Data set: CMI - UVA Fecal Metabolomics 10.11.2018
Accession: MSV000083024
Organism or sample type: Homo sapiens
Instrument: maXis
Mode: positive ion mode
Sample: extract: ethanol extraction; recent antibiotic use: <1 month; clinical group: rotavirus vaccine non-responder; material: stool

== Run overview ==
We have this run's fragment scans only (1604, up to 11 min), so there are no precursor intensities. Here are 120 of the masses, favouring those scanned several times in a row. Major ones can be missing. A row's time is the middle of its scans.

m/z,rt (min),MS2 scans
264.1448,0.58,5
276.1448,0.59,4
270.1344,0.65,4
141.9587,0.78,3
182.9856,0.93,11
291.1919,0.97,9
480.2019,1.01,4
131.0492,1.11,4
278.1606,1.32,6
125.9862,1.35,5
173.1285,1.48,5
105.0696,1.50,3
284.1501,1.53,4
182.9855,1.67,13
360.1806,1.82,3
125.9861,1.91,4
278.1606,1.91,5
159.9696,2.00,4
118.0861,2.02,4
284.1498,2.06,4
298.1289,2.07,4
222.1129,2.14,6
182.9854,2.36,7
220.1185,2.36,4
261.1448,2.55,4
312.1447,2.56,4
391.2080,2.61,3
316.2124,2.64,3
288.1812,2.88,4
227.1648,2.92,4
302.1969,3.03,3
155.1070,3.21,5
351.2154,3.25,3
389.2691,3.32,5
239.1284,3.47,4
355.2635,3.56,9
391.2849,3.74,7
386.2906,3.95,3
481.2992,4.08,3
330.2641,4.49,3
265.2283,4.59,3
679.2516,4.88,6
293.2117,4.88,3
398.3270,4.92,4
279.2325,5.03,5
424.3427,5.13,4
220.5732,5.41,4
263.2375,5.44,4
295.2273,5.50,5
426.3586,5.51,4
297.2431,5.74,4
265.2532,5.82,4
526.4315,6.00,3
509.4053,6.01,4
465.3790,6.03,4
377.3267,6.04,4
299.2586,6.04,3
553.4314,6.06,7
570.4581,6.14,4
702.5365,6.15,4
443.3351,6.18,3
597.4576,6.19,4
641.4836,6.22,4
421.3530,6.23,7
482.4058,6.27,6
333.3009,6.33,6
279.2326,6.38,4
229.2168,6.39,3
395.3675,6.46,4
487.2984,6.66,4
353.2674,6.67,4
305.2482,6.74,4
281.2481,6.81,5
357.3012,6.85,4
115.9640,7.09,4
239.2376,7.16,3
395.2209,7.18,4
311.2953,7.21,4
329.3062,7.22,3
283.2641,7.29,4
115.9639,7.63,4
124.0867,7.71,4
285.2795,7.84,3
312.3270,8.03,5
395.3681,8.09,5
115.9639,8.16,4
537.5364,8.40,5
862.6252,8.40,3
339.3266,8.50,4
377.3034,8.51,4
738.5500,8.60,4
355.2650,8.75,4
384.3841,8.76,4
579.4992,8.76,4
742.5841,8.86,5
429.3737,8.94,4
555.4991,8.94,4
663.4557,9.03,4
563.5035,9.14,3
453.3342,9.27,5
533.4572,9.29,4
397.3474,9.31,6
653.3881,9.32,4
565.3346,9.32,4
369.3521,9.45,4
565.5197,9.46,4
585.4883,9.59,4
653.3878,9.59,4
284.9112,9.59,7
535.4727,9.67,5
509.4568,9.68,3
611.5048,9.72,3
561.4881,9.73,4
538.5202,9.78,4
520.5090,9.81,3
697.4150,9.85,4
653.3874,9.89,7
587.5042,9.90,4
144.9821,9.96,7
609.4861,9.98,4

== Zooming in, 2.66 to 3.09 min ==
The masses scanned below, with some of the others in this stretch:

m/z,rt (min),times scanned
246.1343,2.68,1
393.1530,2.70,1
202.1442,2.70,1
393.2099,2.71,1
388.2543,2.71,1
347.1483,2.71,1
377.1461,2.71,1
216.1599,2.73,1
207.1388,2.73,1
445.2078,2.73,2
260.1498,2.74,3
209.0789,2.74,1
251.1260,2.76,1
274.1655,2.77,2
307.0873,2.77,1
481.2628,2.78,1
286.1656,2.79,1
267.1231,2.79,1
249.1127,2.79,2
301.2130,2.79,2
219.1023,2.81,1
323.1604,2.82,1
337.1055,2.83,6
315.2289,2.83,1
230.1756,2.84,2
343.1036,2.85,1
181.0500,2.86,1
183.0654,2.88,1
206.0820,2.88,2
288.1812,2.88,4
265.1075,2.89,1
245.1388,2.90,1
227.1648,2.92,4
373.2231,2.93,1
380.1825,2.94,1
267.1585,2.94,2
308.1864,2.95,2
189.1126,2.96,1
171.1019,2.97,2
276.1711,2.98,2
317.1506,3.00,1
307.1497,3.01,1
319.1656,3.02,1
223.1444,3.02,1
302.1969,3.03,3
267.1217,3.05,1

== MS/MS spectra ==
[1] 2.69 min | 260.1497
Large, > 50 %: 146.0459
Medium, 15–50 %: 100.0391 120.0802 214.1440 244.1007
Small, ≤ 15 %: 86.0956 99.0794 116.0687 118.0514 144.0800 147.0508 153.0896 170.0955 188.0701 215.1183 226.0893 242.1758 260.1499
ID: The ion is C12H22NO5+. A better scan would help confirm this.

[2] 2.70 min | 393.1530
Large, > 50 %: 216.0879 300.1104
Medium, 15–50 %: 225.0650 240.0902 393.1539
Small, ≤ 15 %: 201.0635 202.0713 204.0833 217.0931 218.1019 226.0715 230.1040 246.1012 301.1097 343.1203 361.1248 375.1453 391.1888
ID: Tentatively COC(=O)NC(C(=O)OC)C(O)Cc1c(C)nc2n(C)c3nc[nH]c3c(=O)n12 (C16H20N6O6, [M+H]+).
Candidates for C16H20N6O6 [M+H]+, with the chance of each:
- COC(=O)NC(C(=O)OC)C(O)Cc1c(C)nc2n(C)c3nc[nH]c3c(=O)n12 63%
- COC(=O)NC(CC(O)c1c(C)nc2n(C)c3nc[nH]c3c(=O)n12)C(=O)OC (in silico) 3%
- not listed 34%
Annotated peaks:
- m/z 393.1539 precursor
- m/z 361.1248 C15H17N6O5+ loss of CH4O
- m/z 240.0902 C14H12N2O2+•
- m/z 230.1040 C11H12N5O+
- m/z 225.0650 C13H9N2O2+
- m/z 218.1019 C9H16NO5+
- m/z 216.0879 C10H10N5O+
- m/z 202.0713 C8H12NO5+

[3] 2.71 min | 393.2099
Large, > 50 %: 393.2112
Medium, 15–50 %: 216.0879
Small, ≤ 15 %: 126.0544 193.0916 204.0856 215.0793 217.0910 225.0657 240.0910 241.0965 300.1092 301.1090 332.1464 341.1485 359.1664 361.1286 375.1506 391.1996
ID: Tentative composition C16H34NaO9+. This ion alone may not settle the call.

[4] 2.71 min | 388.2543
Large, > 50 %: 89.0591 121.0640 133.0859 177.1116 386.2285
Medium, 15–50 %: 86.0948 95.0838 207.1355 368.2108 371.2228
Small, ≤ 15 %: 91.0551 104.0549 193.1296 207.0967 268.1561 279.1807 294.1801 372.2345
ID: [M+NH4]+ of C16H34O9, probably Octaethylene glycol, OCCOCCOCCOCCOCCOCCOCCOCCO.
Candidates for C16H34O9 [M+NH4]+, with the chance of each:
- Octaethylene glycol, OCCOCCOCCOCCOCCOCCOCCOCCO 80%
- not listed 20%
Annotated peaks:
- m/z 279.1807 C13H27O6+
- m/z 177.1116 C8H17O4+ (piece *CCOCCOCCOCCO)
- m/z 133.0859 C6H13O3+ (piece *CCOCCOCCO)
- m/z 121.0640 C8H9O+
- m/z 91.0551 C7H7+
- m/z 89.0591 C4H9O2+ (piece *CCOCCO)

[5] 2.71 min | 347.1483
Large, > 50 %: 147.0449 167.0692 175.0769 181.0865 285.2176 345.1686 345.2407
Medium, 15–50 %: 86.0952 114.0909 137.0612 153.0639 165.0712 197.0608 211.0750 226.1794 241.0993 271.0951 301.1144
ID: Low-mass fragments fit 114.0909 C6H12NO+.

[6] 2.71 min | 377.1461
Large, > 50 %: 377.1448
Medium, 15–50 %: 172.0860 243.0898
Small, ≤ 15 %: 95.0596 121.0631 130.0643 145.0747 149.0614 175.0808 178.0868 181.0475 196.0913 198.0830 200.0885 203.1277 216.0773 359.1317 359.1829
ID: Tentatively Riboflavin, Cc1cc2nc3c(=O)[nH]c(=O)nc-3n(CC(O)C(O)C(O)CO)c2cc1C (C17H20N4O6, [M+H]+).

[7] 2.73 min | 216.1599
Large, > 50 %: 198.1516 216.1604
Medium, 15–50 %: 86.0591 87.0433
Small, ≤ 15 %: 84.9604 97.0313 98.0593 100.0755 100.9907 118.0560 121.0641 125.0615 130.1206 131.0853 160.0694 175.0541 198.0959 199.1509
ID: The ion is C11H22NO3+. A better scan would help confirm this.

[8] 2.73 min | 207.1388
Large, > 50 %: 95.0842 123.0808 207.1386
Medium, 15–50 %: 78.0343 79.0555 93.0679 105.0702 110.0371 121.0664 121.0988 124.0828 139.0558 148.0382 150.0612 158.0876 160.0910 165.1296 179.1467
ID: Tentative composition C13H19O2+. May be an in-source fragment. Some main peaks are unassigned, so the spectrum may be mixed.

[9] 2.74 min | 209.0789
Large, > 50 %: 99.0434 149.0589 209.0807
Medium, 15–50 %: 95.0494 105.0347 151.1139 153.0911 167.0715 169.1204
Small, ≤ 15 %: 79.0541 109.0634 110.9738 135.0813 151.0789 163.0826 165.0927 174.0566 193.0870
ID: Low-mass fragments fit 153.0911 C9H13O2+, 95.0494 C6H7O+, 79.0541 C6H7+.

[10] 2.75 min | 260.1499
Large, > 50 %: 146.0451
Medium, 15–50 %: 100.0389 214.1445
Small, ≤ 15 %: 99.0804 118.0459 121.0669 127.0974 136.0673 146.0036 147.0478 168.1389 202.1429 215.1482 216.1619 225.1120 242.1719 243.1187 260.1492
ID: Likely formula C12H21NO5 ([M+H]+, ion C12H22NO5+). Likely class: Carboxylic acids and derivatives.
Candidates for C12H21NO5 [M+H]+, with the chance of each:
- CCCCCC(=O)CC(NC(C)C(=O)O)C(=O)O (in silico) 20%
- not listed 80%
Annotated peaks:
- m/z 260.1492 precursor
- m/z 214.1445 C11H20NO3+ loss of CH2O2
- m/z 168.1389 C10H18NO+ loss of C2H4O4
- m/z 146.0451 C5H8NO4+
- m/z 100.0389 C4H6NO2+
- m/z 99.0804 C6H11O+

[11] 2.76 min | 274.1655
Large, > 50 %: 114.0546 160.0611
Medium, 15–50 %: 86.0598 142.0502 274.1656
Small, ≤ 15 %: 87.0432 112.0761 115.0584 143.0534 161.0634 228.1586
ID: Likely formula C13H23NO5 ([M+H]+, ion C13H24NO5+). Likely class: Carboxylic acids and derivatives.
Candidates for C13H23NO5 [M+H]+, with the chance of each:
- CCCCCC(=O)CC(NCCCC(=O)O)C(=O)O (in silico) 21%
- not listed 79%
Annotated peaks:
- m/z 274.1656 precursor
- m/z 160.0611 C6H10NO4+
- m/z 142.0502 C6H8NO3+
- m/z 114.0546 C5H8NO2+
- m/z 112.0761 C6H10NO+
- m/z 87.0432 C4H7O2+
- m/z 86.0598 C4H8NO+

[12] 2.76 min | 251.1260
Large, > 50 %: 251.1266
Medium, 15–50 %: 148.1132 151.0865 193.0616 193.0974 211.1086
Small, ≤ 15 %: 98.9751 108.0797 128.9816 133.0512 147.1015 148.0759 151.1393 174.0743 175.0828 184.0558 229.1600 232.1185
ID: Low-mass fragments fit 147.1015 C7H15O3+, 133.0512 C6H5N4+.

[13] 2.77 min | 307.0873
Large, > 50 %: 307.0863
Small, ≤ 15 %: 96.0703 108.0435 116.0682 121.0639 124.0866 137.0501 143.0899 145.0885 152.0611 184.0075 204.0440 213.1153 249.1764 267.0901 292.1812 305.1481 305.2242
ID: Tentative composition C13H15N4O3S+. A better scan would help confirm this.

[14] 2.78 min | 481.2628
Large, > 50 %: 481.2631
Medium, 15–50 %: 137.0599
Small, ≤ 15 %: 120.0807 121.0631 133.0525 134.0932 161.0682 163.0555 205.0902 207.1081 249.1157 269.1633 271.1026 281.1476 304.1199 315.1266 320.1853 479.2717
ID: Low-mass fragments fit 137.0599 C8H9O2+, 120.0807 C8H10N+.

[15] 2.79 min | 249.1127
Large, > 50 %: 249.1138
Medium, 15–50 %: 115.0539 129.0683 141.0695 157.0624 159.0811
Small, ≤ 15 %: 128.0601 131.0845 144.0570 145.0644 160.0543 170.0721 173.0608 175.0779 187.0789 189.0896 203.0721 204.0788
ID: Low-mass fragments fit 145.0644 C10H9O+, 141.0695 C11H9+, 115.0539 C9H7+.

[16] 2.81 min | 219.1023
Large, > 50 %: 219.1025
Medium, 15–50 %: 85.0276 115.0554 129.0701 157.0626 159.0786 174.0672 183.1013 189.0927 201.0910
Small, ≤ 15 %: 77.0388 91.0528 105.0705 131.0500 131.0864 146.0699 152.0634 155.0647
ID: Tentative composition C13H15O3+.

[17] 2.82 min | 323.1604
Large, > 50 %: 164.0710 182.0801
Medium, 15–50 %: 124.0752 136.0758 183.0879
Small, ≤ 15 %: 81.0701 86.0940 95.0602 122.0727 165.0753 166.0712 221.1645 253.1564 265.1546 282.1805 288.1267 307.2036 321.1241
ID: Tentative composition C16H23N2O5+.
Annotated peaks:
- m/z 265.1546 C14H21N2O3+ loss of C2H2O2
- m/z 221.1645 C13H21N2O+
- m/z 166.0712 C5H12NO5+
- m/z 164.0710 C9H10NO2+
- m/z 136.0758 C8H10NO+
- m/z 124.0752 C7H10NO+
- m/z 95.0602 C5H7N2+
- m/z 81.0701 C6H9+

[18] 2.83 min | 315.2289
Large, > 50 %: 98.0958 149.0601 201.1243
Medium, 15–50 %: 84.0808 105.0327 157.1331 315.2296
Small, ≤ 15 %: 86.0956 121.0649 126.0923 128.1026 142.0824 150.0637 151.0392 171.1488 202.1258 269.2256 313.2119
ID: Tentative composition C16H31N2O4+.
Annotated peaks:
- m/z 315.2296 precursor
- m/z 201.1243 C9H17N2O3+
- m/z 171.1488 C9H19N2O+
- m/z 157.1331 C8H17N2O+
- m/z 151.0392 C8H7O3+
- m/z 149.0601 C9H9O2+
- m/z 126.0923 C7H12NO+
- m/z 121.0649 C8H9O+
- m/z 105.0327 C7H5O+
- m/z 98.0958 C6H12N+
- m/z 86.0956 C5H12N+
- m/z 84.0808 C5H10N+

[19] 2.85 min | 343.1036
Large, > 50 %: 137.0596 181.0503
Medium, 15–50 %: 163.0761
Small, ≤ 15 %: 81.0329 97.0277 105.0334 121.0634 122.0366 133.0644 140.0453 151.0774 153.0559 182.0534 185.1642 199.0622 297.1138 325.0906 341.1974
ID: Tentatively COc1cc(C(=O)OCC2OC(O)C(O)C(O)C2O)cc(OC)c1O or a related isomer (C15H20O10, [M+H-H2O]+).
Candidates for C15H20O10 [M+H-H2O]+, with the chance of each:
- COc1cc(C(=O)OCC2OC(O)C(O)C(O)C2O)cc(OC)c1O 31%
- Benzoic acid + 1O, 2MeO, O-Hex, COc1cc(C(=O)OC2OC(CO)C(O)C(O)C2O)cc(OC)c1O 9%
- Glucosyringic acid, COc1cc(C(=O)O)cc(OC)c1OC1OC(CO)C(O)C(O)C1O 7%
- COc1cc(C(=O)OC2C(O)OC(CO)C(O)C2O)cc(OC)c1O 3%
- not listed 50%
Annotated peaks:
- m/z 181.0503 C9H9O4+
- m/z 163.0761 C10H11O2+
- m/z 137.0596 C8H9O2+
- m/z 133.0644 C9H9O+
- m/z 105.0334 C7H5O+
- m/z 97.0277 C5H5O2+
- m/z 81.0329 C5H5O+

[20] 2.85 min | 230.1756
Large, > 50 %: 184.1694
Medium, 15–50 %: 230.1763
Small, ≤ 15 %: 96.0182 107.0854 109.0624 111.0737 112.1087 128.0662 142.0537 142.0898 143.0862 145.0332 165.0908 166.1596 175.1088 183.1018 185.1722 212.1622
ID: Likely formula C12H23NO3 ([M+H]+, ion C12H24NO3+). Likely class: Carboxylic acids and derivatives.
Annotated peaks:
- m/z 230.1763 precursor
- m/z 184.1694 C11H22NO+ loss of CH2O2
- m/z 166.1596 C11H20N+ loss of CH2O2 + H2O
- m/z 107.0854 C8H11+

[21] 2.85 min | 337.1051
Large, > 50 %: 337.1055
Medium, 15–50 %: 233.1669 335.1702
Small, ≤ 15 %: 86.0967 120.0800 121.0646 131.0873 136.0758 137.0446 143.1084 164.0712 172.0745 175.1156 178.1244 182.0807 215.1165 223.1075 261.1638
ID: Low-mass fragments fit 136.0758 C8H10NO+, 121.0646 C8H9O+, 86.0967 C5H12N+. Possible markers: 136.0758 (tyrosine immonium), 86.0967 (leucine or isoleucine immonium).

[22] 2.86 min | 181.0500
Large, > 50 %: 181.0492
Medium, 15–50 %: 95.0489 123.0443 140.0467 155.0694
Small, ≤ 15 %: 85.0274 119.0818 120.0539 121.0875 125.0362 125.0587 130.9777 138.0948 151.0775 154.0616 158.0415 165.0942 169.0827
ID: The ion is C9H9O4+.

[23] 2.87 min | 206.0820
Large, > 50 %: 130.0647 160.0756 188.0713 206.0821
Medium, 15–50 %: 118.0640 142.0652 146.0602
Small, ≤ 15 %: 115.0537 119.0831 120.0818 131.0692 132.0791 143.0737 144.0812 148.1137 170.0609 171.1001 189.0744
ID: Indolelactic acid, C11H11NO3, [M+H]+, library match (level 2). SMILES C(=O)(O)C(O)Cc1c[nH]c2ccccc12. Belongs to Organoheterocyclic compounds > Indoles and derivatives.
Annotated peaks:
- m/z 206.0821 precursor
- m/z 188.0713 C11H10NO2+ loss of H2O
- m/z 170.0609 C11H8NO+ loss of 2 H2O
- m/z 160.0756 C10H10NO+ loss of CH2O2
- m/z 146.0602 C9H8NO+ loss of C2H4O2
- m/z 144.0812 C10H10N+ loss of CH2O3
- m/z 143.0737 C10H9N+•
- m/z 142.0652 C10H8N+ loss of CH2O2 + H2O
- m/z 130.0647 C9H8N+ indolylmethyl (quinolinium)
- m/z 115.0537 C9H7+ loss of C2H5NO3

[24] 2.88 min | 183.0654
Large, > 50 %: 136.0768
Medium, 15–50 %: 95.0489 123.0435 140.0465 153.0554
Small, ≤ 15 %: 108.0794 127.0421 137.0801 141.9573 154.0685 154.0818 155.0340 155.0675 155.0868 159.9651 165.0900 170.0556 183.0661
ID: Likely formula C9H10O4 ([M+H]+, ion C9H11O4+). Some main peaks are unassigned, so the spectrum may be mixed.

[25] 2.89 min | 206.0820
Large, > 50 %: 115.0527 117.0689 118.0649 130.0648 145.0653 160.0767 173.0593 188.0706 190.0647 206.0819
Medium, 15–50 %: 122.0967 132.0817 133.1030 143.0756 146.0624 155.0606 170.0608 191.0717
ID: Likely formula C11H11NO3 ([M+H]+, ion C11H12NO3+). A better scan would help confirm this.
Candidates for C11H11NO3 [M+H]+, with the chance of each:
- Indolelactic acid, O=C(O)C(O)Cc1c[nH]c2ccccc12 32%
- not listed 68%
Annotated peaks:
- m/z 206.0819 precursor
- m/z 188.0706 C11H10NO2+ loss of H2O
- m/z 170.0608 C11H8NO+ loss of 2 H2O
- m/z 160.0767 C10H10NO+ loss of CH2O2
- m/z 145.0653 C10H9O+ loss of CH3NO2
- m/z 132.0817 C9H10N+ loss of C2H2O3
- m/z 130.0648 C9H8N+ loss of C2H4O3
- m/z 122.0967 C8H12N+ loss of C3O3
- m/z 118.0649 C8H8N+ loss of C3H4O3
- m/z 117.0689 C9H9+ loss of C2H3NO3

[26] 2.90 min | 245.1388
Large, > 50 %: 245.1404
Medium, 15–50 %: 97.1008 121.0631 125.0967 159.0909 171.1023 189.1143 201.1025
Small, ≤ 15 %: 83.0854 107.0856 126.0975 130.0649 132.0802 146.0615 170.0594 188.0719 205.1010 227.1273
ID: Neutral losses: H2O to 227.1273, C6H10O5 to 83.0854. Low-mass fragments fit 130.0649 C9H8N+, 125.0967 C8H13O+, 107.0856 C8H11+, 97.1008 C7H13+, 83.0854 C6H11+. Possible markers: 130.0649 (indole methylene).

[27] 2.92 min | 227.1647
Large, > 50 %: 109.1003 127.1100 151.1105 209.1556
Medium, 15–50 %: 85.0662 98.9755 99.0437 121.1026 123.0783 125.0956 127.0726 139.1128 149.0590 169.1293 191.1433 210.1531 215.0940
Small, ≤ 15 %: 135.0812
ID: The ion is C13H23O3+.

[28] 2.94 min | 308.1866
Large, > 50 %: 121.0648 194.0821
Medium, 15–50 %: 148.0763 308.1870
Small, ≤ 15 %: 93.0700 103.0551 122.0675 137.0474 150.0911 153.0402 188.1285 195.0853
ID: Likely formula C17H25NO4 ([M+H]+, ion C17H26NO4+). Likely class: Carboxylic acids and derivatives.
Candidates for C17H25NO4 [M+H]+, with the chance of each:
- CCCCCC(=O)CC(NCCc1ccc(O)cc1)C(=O)O (in silico) 17%
- not listed 83%
Annotated peaks:
- m/z 308.1870 precursor
- m/z 194.0821 C10H12NO3+
- m/z 148.0763 C9H10NO+
- m/z 121.0648 C8H9O+
- m/z 93.0700 C7H9+

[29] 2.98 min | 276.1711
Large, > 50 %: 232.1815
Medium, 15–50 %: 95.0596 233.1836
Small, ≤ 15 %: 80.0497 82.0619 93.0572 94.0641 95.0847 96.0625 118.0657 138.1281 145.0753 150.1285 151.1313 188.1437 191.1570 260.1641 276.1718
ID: The ion is C15H22N3O2+.
Candidates for C15H21N3O2 [M+H]+, with the chance of each:
- CCCCCc1cccn1C(Cc1cnc[nH]1)C(=O)O (in silico) 12%
- not listed 88%
Annotated peaks:
- m/z 276.1718 precursor
- m/z 232.1815 C14H22N3+ loss of CO2
- m/z 150.1285 C10H16N+
- m/z 138.1281 C9H16N+
- m/z 95.0847 C7H11+
- m/z 95.0596 C5H7N2+

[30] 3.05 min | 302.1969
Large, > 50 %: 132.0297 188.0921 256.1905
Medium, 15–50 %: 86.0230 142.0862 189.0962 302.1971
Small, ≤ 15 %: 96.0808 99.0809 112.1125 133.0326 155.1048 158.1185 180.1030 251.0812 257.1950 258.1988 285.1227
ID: Likely formula C15H27NO5 ([M+H]+, ion C15H28NO5+). Likely class: Carboxylic acids and derivatives.
Annotated peaks:
- m/z 302.1971 precursor
- m/z 256.1905 C14H26NO3+ loss of CH2O2
- m/z 188.0921 C8H14NO4+
- m/z 158.1185 C8H16NO2+
- m/z 142.0862 C7H12NO2+
- m/z 132.0297 C4H6NO4+
- m/z 112.1125 C7H14N+
- m/z 99.0809 C6H11O+
- m/z 96.0808 C6H10N+
- m/z 86.0230 C3H4NO2+

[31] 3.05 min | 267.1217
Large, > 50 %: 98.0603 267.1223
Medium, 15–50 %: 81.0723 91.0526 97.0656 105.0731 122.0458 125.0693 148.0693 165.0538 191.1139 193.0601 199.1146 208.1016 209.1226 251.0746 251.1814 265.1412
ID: Low-mass fragments fit 98.0603 C5H8NO+.

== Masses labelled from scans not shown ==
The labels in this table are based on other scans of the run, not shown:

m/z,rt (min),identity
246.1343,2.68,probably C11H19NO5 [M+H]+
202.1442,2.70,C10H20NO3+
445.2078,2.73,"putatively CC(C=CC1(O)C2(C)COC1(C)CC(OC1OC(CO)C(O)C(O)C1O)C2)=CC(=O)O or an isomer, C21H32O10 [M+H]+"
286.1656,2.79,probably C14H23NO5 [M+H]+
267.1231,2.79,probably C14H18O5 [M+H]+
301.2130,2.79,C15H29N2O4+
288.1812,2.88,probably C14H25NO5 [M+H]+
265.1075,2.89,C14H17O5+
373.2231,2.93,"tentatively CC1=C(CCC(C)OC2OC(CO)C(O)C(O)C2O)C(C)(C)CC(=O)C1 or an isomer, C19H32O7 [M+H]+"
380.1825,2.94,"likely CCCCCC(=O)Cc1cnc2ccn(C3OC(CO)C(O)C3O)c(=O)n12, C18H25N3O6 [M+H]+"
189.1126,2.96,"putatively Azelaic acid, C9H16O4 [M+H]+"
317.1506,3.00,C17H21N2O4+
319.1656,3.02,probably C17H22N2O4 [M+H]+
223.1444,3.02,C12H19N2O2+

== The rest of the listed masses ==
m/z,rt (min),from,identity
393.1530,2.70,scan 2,"tentatively COC(=O)NC(C(=O)OC)C(O)Cc1c(C)nc2n(C)c3nc[nH]c3c(=O)n12, C16H20N6O6 [M+H]+"
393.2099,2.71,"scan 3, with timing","probably [M+Na]+ of the molecule that gives 388.2543 (likely Octaethylene glycol), usually a lab contaminant"
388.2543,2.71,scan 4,"likely Octaethylene glycol, C16H34O9 [M+NH4]+, usually a lab contaminant"
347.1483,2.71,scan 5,not assigned
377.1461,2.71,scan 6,"tentatively Riboflavin, C17H20N4O6 [M+H]+"
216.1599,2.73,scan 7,probably C11H22NO3+
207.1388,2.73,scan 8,tentatively C13H19O2+ (the spectrum may be mixed)
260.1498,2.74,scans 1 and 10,probably C12H21NO5 [M+H]+
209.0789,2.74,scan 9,not assigned
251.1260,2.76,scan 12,not assigned
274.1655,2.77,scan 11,probably C13H23NO5 [M+H]+
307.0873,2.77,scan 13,tentatively C13H15N4O3S+
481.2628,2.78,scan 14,not assigned
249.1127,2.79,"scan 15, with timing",probably [M+H-H2O]+ of the molecule that gives 267.1231 (C14H18O5)
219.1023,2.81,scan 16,tentatively C13H15O3+
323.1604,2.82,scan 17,tentatively C16H23N2O5+
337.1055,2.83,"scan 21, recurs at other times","not assigned (perhaps background, or a peak's tail)"
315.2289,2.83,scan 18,tentatively C16H31N2O4+
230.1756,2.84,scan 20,probably C12H23NO3 [M+H]+
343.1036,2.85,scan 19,"tentatively COc1cc(C(=O)OCC2OC(O)C(O)C(O)C2O)cc(OC)c1O or an isomer, C15H20O10 [M+H-H2O]+"
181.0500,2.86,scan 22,probably C9H9O4+
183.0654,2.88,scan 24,probably C9H10O4 [M+H]+ (the spectrum may be mixed)
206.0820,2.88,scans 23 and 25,"putatively Indolelactic acid, C11H11NO3 [M+H]+"
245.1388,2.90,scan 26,not assigned
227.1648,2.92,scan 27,probably C13H23O3+
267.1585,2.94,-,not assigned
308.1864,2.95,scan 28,probably C17H25NO4 [M+H]+
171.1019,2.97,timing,probably [M+H-H2O]+ of the molecule that gives 189.1126 (putatively Azelaic acid)
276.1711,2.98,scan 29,C15H22N3O2+
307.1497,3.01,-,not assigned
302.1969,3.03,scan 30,probably C15H27NO5 [M+H]+
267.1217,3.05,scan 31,not assigned

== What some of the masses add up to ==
- At 2.71 min, 2 masses probably come from one molecule, likely Octaethylene glycol (C16H34O9), usually a lab contaminant: 388.2543 [M+NH4]+ and 393.2099 [M+Na]+.
- At 2.79 min, 2 masses probably come from one molecule, C14H18O5: 267.1231 [M+H]+ and 249.1127 [M+H-H2O]+.
- At 2.96 min, 2 masses probably come from one molecule, putatively Azelaic acid (C9H16O4): 189.1126 [M+H]+ and 171.1019 [M+H-H2O]+.